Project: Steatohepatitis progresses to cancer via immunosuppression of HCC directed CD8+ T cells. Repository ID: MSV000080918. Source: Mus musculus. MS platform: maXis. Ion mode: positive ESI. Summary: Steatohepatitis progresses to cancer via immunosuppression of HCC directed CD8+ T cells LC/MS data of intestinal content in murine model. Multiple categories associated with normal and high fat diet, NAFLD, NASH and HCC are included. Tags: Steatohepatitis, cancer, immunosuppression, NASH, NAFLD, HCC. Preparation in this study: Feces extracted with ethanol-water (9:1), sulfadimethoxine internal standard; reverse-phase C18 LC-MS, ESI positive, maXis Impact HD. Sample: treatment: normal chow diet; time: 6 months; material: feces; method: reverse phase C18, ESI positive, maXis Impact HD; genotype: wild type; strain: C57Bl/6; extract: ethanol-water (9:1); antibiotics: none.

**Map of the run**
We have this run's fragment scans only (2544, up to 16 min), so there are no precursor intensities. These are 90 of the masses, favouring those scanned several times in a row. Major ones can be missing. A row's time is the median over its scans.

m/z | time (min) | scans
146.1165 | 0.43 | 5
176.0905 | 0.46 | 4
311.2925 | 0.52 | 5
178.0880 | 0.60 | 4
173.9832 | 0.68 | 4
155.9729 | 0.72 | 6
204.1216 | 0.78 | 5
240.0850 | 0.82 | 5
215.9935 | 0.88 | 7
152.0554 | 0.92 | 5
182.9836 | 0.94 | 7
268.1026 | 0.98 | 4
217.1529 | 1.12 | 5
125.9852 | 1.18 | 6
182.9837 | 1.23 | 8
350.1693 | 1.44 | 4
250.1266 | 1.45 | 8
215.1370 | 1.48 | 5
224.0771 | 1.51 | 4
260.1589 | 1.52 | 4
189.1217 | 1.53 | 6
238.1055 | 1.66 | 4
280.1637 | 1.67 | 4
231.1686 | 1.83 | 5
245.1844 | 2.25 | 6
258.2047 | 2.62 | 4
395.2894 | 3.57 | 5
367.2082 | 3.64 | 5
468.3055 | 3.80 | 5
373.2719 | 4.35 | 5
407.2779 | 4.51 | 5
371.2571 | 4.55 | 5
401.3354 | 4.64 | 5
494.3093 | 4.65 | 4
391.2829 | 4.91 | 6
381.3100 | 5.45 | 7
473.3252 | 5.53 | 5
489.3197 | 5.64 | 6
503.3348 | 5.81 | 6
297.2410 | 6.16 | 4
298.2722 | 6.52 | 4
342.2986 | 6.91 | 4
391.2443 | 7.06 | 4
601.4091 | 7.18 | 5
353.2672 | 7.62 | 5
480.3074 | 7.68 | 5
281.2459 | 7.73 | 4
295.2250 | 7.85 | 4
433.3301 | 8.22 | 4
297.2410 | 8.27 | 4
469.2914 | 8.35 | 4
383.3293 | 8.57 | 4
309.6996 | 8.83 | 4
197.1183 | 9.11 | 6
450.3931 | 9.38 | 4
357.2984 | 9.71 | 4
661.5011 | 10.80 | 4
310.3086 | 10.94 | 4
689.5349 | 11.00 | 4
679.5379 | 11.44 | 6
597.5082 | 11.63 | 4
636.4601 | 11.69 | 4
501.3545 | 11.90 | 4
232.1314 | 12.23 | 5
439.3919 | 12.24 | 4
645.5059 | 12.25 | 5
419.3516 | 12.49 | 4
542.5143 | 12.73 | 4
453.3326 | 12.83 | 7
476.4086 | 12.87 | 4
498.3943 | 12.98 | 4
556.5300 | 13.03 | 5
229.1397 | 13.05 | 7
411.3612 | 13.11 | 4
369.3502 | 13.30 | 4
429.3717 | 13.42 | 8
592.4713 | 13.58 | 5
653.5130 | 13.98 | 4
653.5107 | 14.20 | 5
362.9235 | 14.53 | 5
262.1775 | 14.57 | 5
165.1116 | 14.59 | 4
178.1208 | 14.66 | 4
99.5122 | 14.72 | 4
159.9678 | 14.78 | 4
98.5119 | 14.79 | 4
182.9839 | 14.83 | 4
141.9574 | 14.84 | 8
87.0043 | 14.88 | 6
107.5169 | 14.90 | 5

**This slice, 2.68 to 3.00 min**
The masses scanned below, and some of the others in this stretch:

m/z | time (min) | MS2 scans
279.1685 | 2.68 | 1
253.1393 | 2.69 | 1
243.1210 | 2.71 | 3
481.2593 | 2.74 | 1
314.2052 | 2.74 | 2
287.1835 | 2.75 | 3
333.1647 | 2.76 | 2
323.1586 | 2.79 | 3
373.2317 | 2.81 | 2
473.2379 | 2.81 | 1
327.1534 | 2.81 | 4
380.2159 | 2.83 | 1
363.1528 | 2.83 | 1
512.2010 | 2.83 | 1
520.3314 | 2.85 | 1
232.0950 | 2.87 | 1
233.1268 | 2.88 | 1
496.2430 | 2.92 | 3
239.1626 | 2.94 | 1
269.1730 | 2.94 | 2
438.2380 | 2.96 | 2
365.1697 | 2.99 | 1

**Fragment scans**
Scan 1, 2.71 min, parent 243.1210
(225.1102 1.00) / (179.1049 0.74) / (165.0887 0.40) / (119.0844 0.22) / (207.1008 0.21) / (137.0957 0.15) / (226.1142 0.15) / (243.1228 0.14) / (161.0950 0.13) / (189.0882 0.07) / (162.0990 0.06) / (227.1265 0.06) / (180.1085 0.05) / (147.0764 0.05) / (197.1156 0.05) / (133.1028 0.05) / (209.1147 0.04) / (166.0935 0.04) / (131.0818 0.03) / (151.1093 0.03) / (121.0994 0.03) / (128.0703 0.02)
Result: Level 3: related to the [M+H]+ ion of 6-Acetoxy-piliformic-acid, CC(=O)OCCCCCC=C(C(=O)O)C(C)C(=O)O, with -CH2O (-30.0106 Da). So [M+H]+ of C12H18O5. The formula is firmer than the structure.
Peak formulas, by exact mass: m/z 119.0844 C9H11+ (loss of C3H8O5); m/z 121.0994 C9H13+ (loss of C3H6O5); m/z 137.0957 C9H13O+ (loss of C3H6O4); m/z 165.0887 C10H13O2+ (loss of C2H6O3); m/z 179.1049 C11H15O2+ (loss of CH2O2 + H2O); m/z 197.1156 C11H17O3+ (loss of CH2O2); m/z 225.1102 C12H17O4+ (loss of H2O); m/z 243.1228 precursor

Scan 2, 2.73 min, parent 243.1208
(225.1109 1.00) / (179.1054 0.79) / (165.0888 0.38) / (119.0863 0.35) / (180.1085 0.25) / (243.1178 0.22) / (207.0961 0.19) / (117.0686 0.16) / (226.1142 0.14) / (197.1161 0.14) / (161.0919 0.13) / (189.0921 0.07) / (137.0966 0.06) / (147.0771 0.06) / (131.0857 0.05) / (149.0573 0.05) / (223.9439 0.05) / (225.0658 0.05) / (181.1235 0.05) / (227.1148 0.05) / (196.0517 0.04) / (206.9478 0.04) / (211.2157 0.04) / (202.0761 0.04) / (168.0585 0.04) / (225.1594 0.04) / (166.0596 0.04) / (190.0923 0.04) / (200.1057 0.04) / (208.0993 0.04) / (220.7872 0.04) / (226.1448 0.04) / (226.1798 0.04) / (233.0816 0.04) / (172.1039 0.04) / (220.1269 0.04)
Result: Ion formula probably C12H19O5+. Another ion of the same compound would help confirm this.
Peak formulas, by exact mass: m/z 117.0686 C9H9+; m/z 131.0857 C10H11+; m/z 165.0888 C10H13O2+ (loss of C2H6O3); m/z 179.1054 C11H15O2+ (loss of CH2O2 + H2O); m/z 197.1161 C11H17O3+ (loss of CH2O2); m/z 225.1109 C12H17O4+ (loss of H2O)

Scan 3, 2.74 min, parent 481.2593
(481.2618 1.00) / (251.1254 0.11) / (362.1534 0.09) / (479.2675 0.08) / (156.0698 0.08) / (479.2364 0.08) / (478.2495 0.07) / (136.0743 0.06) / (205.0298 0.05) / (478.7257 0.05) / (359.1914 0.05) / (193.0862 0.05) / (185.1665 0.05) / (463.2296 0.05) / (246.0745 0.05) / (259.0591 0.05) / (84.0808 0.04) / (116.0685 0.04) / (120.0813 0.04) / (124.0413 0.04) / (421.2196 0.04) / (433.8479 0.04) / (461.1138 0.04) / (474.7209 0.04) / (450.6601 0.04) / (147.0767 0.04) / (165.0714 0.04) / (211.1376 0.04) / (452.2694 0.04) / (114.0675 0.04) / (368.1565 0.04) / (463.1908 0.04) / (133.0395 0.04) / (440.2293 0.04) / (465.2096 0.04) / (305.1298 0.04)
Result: Ion formula probably C21H38N4NaO7+. Another ion of the same compound would help confirm this.

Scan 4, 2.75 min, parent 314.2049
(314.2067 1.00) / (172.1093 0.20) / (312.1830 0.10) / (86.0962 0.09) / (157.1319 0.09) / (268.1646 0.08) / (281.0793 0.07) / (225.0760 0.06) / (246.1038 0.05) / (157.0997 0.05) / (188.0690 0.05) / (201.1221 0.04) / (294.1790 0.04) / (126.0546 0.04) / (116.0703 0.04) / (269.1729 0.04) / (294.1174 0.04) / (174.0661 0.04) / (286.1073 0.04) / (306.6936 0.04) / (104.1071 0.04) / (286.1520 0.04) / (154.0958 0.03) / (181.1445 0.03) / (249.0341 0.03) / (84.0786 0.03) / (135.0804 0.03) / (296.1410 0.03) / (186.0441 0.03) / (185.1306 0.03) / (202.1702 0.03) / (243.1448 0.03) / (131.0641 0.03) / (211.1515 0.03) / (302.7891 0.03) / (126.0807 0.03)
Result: Low-mass fragments fit 116.0703 C5H10NO2+, 104.1071 C5H14NO+, 86.0962 C5H12N+. Formula: undetermined. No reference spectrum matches.

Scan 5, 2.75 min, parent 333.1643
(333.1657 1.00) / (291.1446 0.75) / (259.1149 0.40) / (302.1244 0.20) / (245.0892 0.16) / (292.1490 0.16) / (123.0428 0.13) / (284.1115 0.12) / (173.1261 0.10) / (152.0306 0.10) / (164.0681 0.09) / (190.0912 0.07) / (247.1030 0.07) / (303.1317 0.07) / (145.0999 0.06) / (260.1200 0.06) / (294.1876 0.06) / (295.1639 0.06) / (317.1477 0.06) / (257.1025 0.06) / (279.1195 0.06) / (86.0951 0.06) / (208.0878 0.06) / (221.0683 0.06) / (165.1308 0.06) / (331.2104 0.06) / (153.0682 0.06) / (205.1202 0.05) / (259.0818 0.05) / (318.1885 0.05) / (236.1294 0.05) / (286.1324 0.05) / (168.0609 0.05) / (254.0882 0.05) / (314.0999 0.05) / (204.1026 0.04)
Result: Low-mass fragments fit 145.0999 C11H13+, 86.0951 C5H12N+. Formula: undetermined. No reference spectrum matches.

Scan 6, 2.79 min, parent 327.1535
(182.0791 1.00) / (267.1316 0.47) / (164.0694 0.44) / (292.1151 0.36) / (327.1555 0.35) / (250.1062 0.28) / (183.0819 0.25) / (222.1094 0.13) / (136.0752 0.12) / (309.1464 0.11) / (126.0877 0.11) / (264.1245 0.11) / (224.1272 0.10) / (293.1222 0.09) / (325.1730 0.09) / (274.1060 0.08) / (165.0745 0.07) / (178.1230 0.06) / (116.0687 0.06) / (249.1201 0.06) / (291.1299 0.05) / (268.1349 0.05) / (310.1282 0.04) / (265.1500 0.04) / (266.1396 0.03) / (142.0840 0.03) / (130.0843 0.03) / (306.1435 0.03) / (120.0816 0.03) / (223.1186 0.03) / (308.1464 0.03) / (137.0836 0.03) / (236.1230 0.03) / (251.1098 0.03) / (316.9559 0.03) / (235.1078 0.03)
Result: Composition C15H23N2O6+; not identified further.
Peak formulas, by exact mass: m/z 116.0687 C5H10NO2+; m/z 136.0752 C8H10NO+ (loss of C7H13NO5); m/z 164.0694 C9H10NO2+ (loss of C6H13NO4); m/z 182.0791 C9H12NO3+ (loss of C6H11NO3); m/z 222.1094 C12H16NO3+ (loss of C3H7NO3); m/z 224.1272 C12H18NO3+ (loss of C3H5NO3); m/z 249.1201 C13H17N2O3+ (loss of C2H6O3); m/z 250.1062 C13H16NO4+ (loss of C2H7NO2); m/z 267.1316 C13H19N2O4+ (loss of C2H4O2); m/z 274.1060 C15H16NO4+ (loss of 2 H2O + NH3); m/z 291.1299 C15H19N2O4+ (loss of 2 H2O); m/z 292.1151 C15H18NO5+ (loss of H2O + NH3); m/z 310.1282 C15H20NO6+ (loss of NH3); m/z 327.1555 precursor

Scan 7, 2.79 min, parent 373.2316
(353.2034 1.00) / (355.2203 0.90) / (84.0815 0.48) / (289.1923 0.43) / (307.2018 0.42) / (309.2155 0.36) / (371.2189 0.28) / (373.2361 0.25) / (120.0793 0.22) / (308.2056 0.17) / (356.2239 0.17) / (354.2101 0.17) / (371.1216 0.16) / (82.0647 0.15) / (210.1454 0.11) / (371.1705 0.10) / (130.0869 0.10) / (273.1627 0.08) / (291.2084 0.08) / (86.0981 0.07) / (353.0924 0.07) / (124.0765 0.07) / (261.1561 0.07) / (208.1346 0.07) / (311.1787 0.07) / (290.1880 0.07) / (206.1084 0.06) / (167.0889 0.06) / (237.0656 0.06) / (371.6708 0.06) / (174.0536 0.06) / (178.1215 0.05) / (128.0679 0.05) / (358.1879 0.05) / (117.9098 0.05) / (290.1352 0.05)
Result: Ion formula probably C18H33N2O6+.

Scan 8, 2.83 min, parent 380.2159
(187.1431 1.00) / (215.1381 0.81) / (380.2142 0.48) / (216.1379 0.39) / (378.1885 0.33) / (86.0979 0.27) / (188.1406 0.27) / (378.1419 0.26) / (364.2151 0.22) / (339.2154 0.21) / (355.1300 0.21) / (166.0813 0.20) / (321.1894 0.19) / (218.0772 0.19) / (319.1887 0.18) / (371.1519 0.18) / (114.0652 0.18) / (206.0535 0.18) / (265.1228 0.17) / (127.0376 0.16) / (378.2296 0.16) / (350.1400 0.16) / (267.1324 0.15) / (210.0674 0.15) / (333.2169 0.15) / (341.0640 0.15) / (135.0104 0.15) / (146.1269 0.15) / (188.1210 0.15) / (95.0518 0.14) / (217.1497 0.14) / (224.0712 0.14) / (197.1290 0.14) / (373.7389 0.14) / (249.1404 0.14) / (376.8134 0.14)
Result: Ion formula probably C19H30N3O5+.

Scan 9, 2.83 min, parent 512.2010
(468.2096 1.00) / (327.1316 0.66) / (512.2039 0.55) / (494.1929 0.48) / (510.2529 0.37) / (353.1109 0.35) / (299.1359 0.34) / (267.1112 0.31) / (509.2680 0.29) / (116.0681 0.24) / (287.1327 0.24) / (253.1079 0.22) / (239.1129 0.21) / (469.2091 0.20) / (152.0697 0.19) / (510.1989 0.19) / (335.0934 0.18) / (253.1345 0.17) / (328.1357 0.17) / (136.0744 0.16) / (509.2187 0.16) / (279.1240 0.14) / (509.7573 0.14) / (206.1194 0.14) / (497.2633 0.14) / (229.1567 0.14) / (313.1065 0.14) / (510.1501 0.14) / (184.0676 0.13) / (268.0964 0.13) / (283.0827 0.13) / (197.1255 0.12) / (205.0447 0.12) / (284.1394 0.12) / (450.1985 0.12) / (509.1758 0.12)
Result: C24H27FN7O5+ fits the precursor's mass; [M+H]+ of C24H26FN7O5. Structure not assigned.
Peak formulas, by exact mass: m/z 206.1194 C12H15FN2+•; m/z 253.1345 C13H18FN2O2+; m/z 287.1327 C11H19N4O5+; m/z 468.2096 C23H27FN7O3+ (loss of CO2); m/z 494.1929 C24H25FN7O4+ (loss of H2O); m/z 512.2039 precursor

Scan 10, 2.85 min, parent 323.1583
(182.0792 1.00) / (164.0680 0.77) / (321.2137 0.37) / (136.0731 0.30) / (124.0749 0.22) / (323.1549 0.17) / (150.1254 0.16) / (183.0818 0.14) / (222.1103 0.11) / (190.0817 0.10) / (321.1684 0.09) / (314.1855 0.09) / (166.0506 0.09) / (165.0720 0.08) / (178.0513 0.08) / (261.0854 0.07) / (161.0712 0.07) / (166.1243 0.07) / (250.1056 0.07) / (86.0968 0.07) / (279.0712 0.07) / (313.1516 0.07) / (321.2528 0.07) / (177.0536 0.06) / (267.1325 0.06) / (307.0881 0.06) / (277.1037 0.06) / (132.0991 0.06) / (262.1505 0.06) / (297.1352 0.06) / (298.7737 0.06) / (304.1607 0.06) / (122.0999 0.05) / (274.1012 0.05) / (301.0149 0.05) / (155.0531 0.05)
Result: Ion formula probably C16H23N2O5+. A better scan would help confirm this.
Peak formulas, by exact mass: m/z 86.0968 C5H12N+; m/z 124.0749 C7H10NO+ (loss of C9H13NO4); m/z 177.0536 C10H9O3+ (loss of C6H14N2O2); m/z 182.0792 C9H12NO3+ (loss of C7H11NO2); m/z 222.1103 C12H16NO3+ (loss of C4H7NO2); m/z 250.1056 C13H16NO4+ (loss of C3H7NO); m/z 261.0854 C13H13N2O4+; m/z 267.1325 C13H19N2O4+ (loss of C3H4O); m/z 277.1037 C15H17O5+ (loss of CH6N2); m/z 323.1549 precursor

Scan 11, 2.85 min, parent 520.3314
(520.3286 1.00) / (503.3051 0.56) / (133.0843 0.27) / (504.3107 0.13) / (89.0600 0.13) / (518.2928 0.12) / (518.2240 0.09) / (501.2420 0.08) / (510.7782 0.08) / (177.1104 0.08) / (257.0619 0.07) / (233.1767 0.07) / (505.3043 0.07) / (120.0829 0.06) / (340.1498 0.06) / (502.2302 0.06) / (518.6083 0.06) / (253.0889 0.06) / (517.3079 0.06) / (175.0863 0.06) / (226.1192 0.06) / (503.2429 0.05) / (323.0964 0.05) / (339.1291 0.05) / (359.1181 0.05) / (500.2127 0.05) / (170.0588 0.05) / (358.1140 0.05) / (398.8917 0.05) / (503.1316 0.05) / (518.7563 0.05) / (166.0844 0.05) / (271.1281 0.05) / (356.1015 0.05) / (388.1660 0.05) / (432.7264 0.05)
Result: [M+NH4]+ of C22H46O12, probably undecaethylene glycol, OCCOCCOCCOCCOCCOCCOCCOCCOCCOCCOCCO.
Peak formulas, by exact mass: m/z 89.0600 C4H9O2+; m/z 133.0843 C6H13O3+; m/z 166.0844 C9H12NO2+; m/z 170.0588 C11H8NO+; m/z 177.1104 C8H17O4+; m/z 226.1192 C12H18O4+•; m/z 233.1767 C15H23NO+•; m/z 253.0889 C9H17O8+; m/z 257.0619 C11H13O7+; m/z 503.3051 C22H47O12+ (loss of NH3); m/z 520.3286 precursor
Candidates for C22H46O12 [M+NH4]+, with the chance of each: undecaethylene glycol, OCCOCCOCCOCCOCCOCCOCCOCCOCCOCCOCCO: 0.82; none of these: 0.18

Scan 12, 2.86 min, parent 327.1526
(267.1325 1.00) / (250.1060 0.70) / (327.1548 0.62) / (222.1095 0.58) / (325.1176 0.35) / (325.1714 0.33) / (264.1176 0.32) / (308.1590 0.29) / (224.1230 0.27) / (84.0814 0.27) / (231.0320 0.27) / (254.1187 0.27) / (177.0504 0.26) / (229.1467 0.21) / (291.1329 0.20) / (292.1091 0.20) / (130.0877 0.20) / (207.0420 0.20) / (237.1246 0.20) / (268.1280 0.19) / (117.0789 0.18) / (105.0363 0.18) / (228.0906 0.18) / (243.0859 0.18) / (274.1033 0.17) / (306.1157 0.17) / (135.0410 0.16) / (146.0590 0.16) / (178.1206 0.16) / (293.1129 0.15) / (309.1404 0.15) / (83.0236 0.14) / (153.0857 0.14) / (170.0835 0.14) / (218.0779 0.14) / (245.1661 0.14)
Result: Composition C15H23N2O6+; not identified further. A better scan would help confirm this.
Peak formulas, by exact mass: m/z 83.0236 C3H3N2O+; m/z 84.0814 C5H10N+; m/z 146.0590 C9H8NO+ (loss of C6H15NO5); m/z 153.0857 C4H13N2O4+ (loss of C11H10O2); m/z 170.0835 C11H10N2+•; m/z 177.0504 C5H9N2O5+ (loss of C10H14O); m/z 178.1206 C11H16NO+ (loss of C4H7NO5); m/z 222.1095 C12H16NO3+ (loss of C3H7NO3); m/z 243.0859 C11H15O6+ (loss of C4H8N2); m/z 250.1060 C13H16NO4+ (loss of C2H7NO2); m/z 267.1325 C13H19N2O4+ (loss of C2H4O2); m/z 268.1280 C14H20O5+•; m/z 291.1329 C15H19N2O4+ (loss of 2 H2O); m/z 293.1129 C14H17N2O5+; m/z 309.1404 C15H21N2O5+ (loss of H2O); m/z 327.1548 precursor

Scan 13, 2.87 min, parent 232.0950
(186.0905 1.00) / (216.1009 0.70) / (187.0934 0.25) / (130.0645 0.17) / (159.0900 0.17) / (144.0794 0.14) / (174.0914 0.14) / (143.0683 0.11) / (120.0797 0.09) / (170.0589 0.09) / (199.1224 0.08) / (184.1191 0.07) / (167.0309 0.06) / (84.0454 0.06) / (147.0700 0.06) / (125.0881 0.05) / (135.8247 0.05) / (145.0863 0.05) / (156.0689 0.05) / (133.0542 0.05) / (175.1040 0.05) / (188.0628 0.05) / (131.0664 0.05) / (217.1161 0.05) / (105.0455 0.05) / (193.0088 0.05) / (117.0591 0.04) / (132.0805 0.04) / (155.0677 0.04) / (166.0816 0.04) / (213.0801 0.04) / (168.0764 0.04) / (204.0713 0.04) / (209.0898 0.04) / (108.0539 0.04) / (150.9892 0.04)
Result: Ion C13H14NO3+, likely [M+H]+ of C13H13NO3; structure open. A better scan would help confirm this.
Peak formulas, by exact mass: m/z 120.0797 C8H10N+ (loss of C5H4O3); m/z 130.0645 C9H8N+ (loss of C4H6O3); m/z 132.0805 C9H10N+ (loss of C4H4O3); m/z 143.0683 C7H11O3+ (loss of C6H3N); m/z 144.0794 C10H10N+ (loss of C3H4O3); m/z 170.0589 C11H8NO+ (loss of C2H6O2); m/z 174.0914 C11H12NO+ (loss of C2H2O2); m/z 186.0905 C12H12NO+ (loss of CH2O2)
Candidates for C13H13NO3 [M+H]+, with the chance of each: 5-(2,5-dimethylpyrrol-1-yl)-2-hydroxybenzoic acid, Cc1ccc(C)n1-c1ccc(O)c(C(=O)O)c1: 0.16; Pestallic acid G, CC(=CCC(=O)O)c1cc2cc(N)ccc2o1: 0.07; none of these: 0.77

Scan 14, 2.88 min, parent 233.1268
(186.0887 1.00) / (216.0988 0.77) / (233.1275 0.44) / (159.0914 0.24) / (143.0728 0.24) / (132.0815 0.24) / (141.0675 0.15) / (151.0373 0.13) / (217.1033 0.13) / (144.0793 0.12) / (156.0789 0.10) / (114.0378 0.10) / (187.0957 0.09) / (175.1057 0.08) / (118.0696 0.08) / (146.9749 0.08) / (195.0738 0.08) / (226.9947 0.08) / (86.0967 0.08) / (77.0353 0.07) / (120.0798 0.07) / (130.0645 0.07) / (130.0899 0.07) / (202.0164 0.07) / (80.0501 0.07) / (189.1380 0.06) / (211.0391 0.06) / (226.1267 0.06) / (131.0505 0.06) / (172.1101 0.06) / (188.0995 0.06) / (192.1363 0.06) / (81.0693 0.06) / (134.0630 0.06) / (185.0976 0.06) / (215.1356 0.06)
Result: Ion C13H17N2O2+, likely [M+H]+ of C13H16N2O2; structure open.
Peak formulas, by exact mass: m/z 80.0501 C5H6N+ (loss of C8H11NO2); m/z 81.0693 C6H9+ (loss of C7H8N2O2); m/z 86.0967 C5H12N+ (loss of C8H5NO2); m/z 120.0798 C8H10N+ (loss of C5H7NO2); m/z 130.0645 C9H8N+ (loss of C4H9NO2); m/z 143.0728 C10H9N+•; m/z 144.0793 C10H10N+ (loss of C3H7NO2); m/z 156.0789 C11H10N+ (loss of C2H7NO2); m/z 159.0914 C10H11N2+ (loss of C3H6O2); m/z 172.1101 C12H14N+ (loss of CH3NO2); m/z 186.0887 C12H12NO+ (loss of CH5NO); m/z 189.1380 C12H17N2+ (loss of CO2); m/z 216.0988 C13H14NO2+ (loss of NH3); m/z 233.1275 precursor
Candidates for C13H16N2O2 [M+H]+, with the chance of each: Tryptophan ethyl ester, CCOC(=O)C(N)Cc1c[nH]c2ccccc12: 0.22; none of these: 0.78

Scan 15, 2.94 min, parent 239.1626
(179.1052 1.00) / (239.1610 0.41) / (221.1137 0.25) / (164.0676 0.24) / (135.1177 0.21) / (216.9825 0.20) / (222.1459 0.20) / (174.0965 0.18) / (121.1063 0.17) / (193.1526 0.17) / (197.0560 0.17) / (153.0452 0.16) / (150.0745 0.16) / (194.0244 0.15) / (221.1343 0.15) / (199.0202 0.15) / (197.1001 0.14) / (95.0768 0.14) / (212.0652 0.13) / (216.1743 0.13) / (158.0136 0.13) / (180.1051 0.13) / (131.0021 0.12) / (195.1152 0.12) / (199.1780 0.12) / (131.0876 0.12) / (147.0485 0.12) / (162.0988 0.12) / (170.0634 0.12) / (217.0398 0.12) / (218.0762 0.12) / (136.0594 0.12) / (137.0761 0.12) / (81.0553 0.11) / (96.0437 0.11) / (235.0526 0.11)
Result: Ion formula probably C14H23O3+. Much of the strong signal is not assigned to this ion.

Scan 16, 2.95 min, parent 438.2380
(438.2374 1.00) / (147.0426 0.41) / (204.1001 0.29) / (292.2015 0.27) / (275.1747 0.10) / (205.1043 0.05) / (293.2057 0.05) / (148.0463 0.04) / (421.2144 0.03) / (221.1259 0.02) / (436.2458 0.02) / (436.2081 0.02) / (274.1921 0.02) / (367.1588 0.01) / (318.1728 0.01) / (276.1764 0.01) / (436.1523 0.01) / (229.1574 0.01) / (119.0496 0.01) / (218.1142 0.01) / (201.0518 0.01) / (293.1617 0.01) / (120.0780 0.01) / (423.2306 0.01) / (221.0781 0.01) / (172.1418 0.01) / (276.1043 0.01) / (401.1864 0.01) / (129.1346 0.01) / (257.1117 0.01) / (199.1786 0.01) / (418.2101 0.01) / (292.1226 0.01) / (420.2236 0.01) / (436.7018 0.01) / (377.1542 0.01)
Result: Formula C25H31N3O4, ion [M+H]+. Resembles Dicoumaroyl Spermidine (O=C(C=Cc1ccc(O)cc1)NCCCCNCCCNC(=O)C=Cc1ccc(O)cc1) but not peak for peak; possibly an isomer.
Peak formulas, by exact mass: m/z 147.0426 C9H7O2+; m/z 204.1001 C12H14NO2+; m/z 221.1259 C12H17N2O2+; m/z 275.1747 C16H23N2O2+ (loss of C9H9NO2); m/z 420.2236 C25H30N3O3+ (loss of H2O); m/z 438.2374 precursor

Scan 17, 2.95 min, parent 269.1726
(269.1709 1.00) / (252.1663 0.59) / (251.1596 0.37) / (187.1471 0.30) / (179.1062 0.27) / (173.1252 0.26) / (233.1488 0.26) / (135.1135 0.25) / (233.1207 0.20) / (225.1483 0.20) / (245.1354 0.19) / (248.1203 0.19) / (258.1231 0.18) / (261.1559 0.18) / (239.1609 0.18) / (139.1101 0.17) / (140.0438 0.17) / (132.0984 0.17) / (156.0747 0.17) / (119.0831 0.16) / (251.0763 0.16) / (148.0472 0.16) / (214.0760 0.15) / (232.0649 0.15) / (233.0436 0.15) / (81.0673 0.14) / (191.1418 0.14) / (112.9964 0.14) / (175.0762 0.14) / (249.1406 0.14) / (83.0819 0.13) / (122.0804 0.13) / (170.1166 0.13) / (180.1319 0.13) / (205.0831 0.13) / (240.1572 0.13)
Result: Composition C15H25O4+; not identified further. A better scan would help confirm this. Much of the strong signal is not assigned to this ion.

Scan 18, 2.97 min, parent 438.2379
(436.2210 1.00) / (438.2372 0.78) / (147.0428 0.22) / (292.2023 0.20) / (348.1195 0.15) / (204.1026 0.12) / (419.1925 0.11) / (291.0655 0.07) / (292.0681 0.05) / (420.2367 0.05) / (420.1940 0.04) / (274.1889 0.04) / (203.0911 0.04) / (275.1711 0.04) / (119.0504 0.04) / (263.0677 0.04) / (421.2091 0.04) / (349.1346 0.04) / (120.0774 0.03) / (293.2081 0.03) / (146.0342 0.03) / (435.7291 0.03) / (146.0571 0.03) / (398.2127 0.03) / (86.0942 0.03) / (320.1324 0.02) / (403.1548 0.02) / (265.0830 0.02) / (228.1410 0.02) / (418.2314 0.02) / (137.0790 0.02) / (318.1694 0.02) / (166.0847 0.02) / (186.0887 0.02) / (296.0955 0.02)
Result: Ion formula probably C25H32N3O4+. A better scan would help confirm this.

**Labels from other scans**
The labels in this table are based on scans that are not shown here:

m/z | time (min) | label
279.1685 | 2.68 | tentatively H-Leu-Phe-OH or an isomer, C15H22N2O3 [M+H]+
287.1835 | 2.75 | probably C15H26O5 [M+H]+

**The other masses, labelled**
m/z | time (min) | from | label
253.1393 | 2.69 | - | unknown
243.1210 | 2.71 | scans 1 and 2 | probably C12H18O5 [M+H]+
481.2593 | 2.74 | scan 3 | tentatively C21H38N4NaO7+
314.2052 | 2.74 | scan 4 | unknown
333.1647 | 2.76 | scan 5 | unknown
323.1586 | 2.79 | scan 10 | tentatively C16H23N2O5+
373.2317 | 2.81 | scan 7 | tentatively C18H33N2O6+
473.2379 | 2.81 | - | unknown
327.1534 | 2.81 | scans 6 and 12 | C15H23N2O6+
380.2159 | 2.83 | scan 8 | tentatively C19H30N3O5+
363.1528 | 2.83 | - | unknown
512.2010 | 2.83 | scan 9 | probably C24H26FN7O5 [M+H]+
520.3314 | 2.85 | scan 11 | likely undecaethylene glycol, C22H46O12 [M+NH4]+, usually a lab contaminant
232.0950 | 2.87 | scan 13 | probably C13H13NO3 [M+H]+
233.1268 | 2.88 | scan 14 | probably C13H16N2O2 [M+H]+
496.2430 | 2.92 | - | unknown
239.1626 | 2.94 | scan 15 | tentatively C14H23O3+ (the spectrum may be mixed)
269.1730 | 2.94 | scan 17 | probably C15H25O4+ (the spectrum may be mixed)
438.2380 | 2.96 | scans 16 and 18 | tentatively Dicoumaroyl Spermidine or an isomer, C25H31N3O4 [M+H]+
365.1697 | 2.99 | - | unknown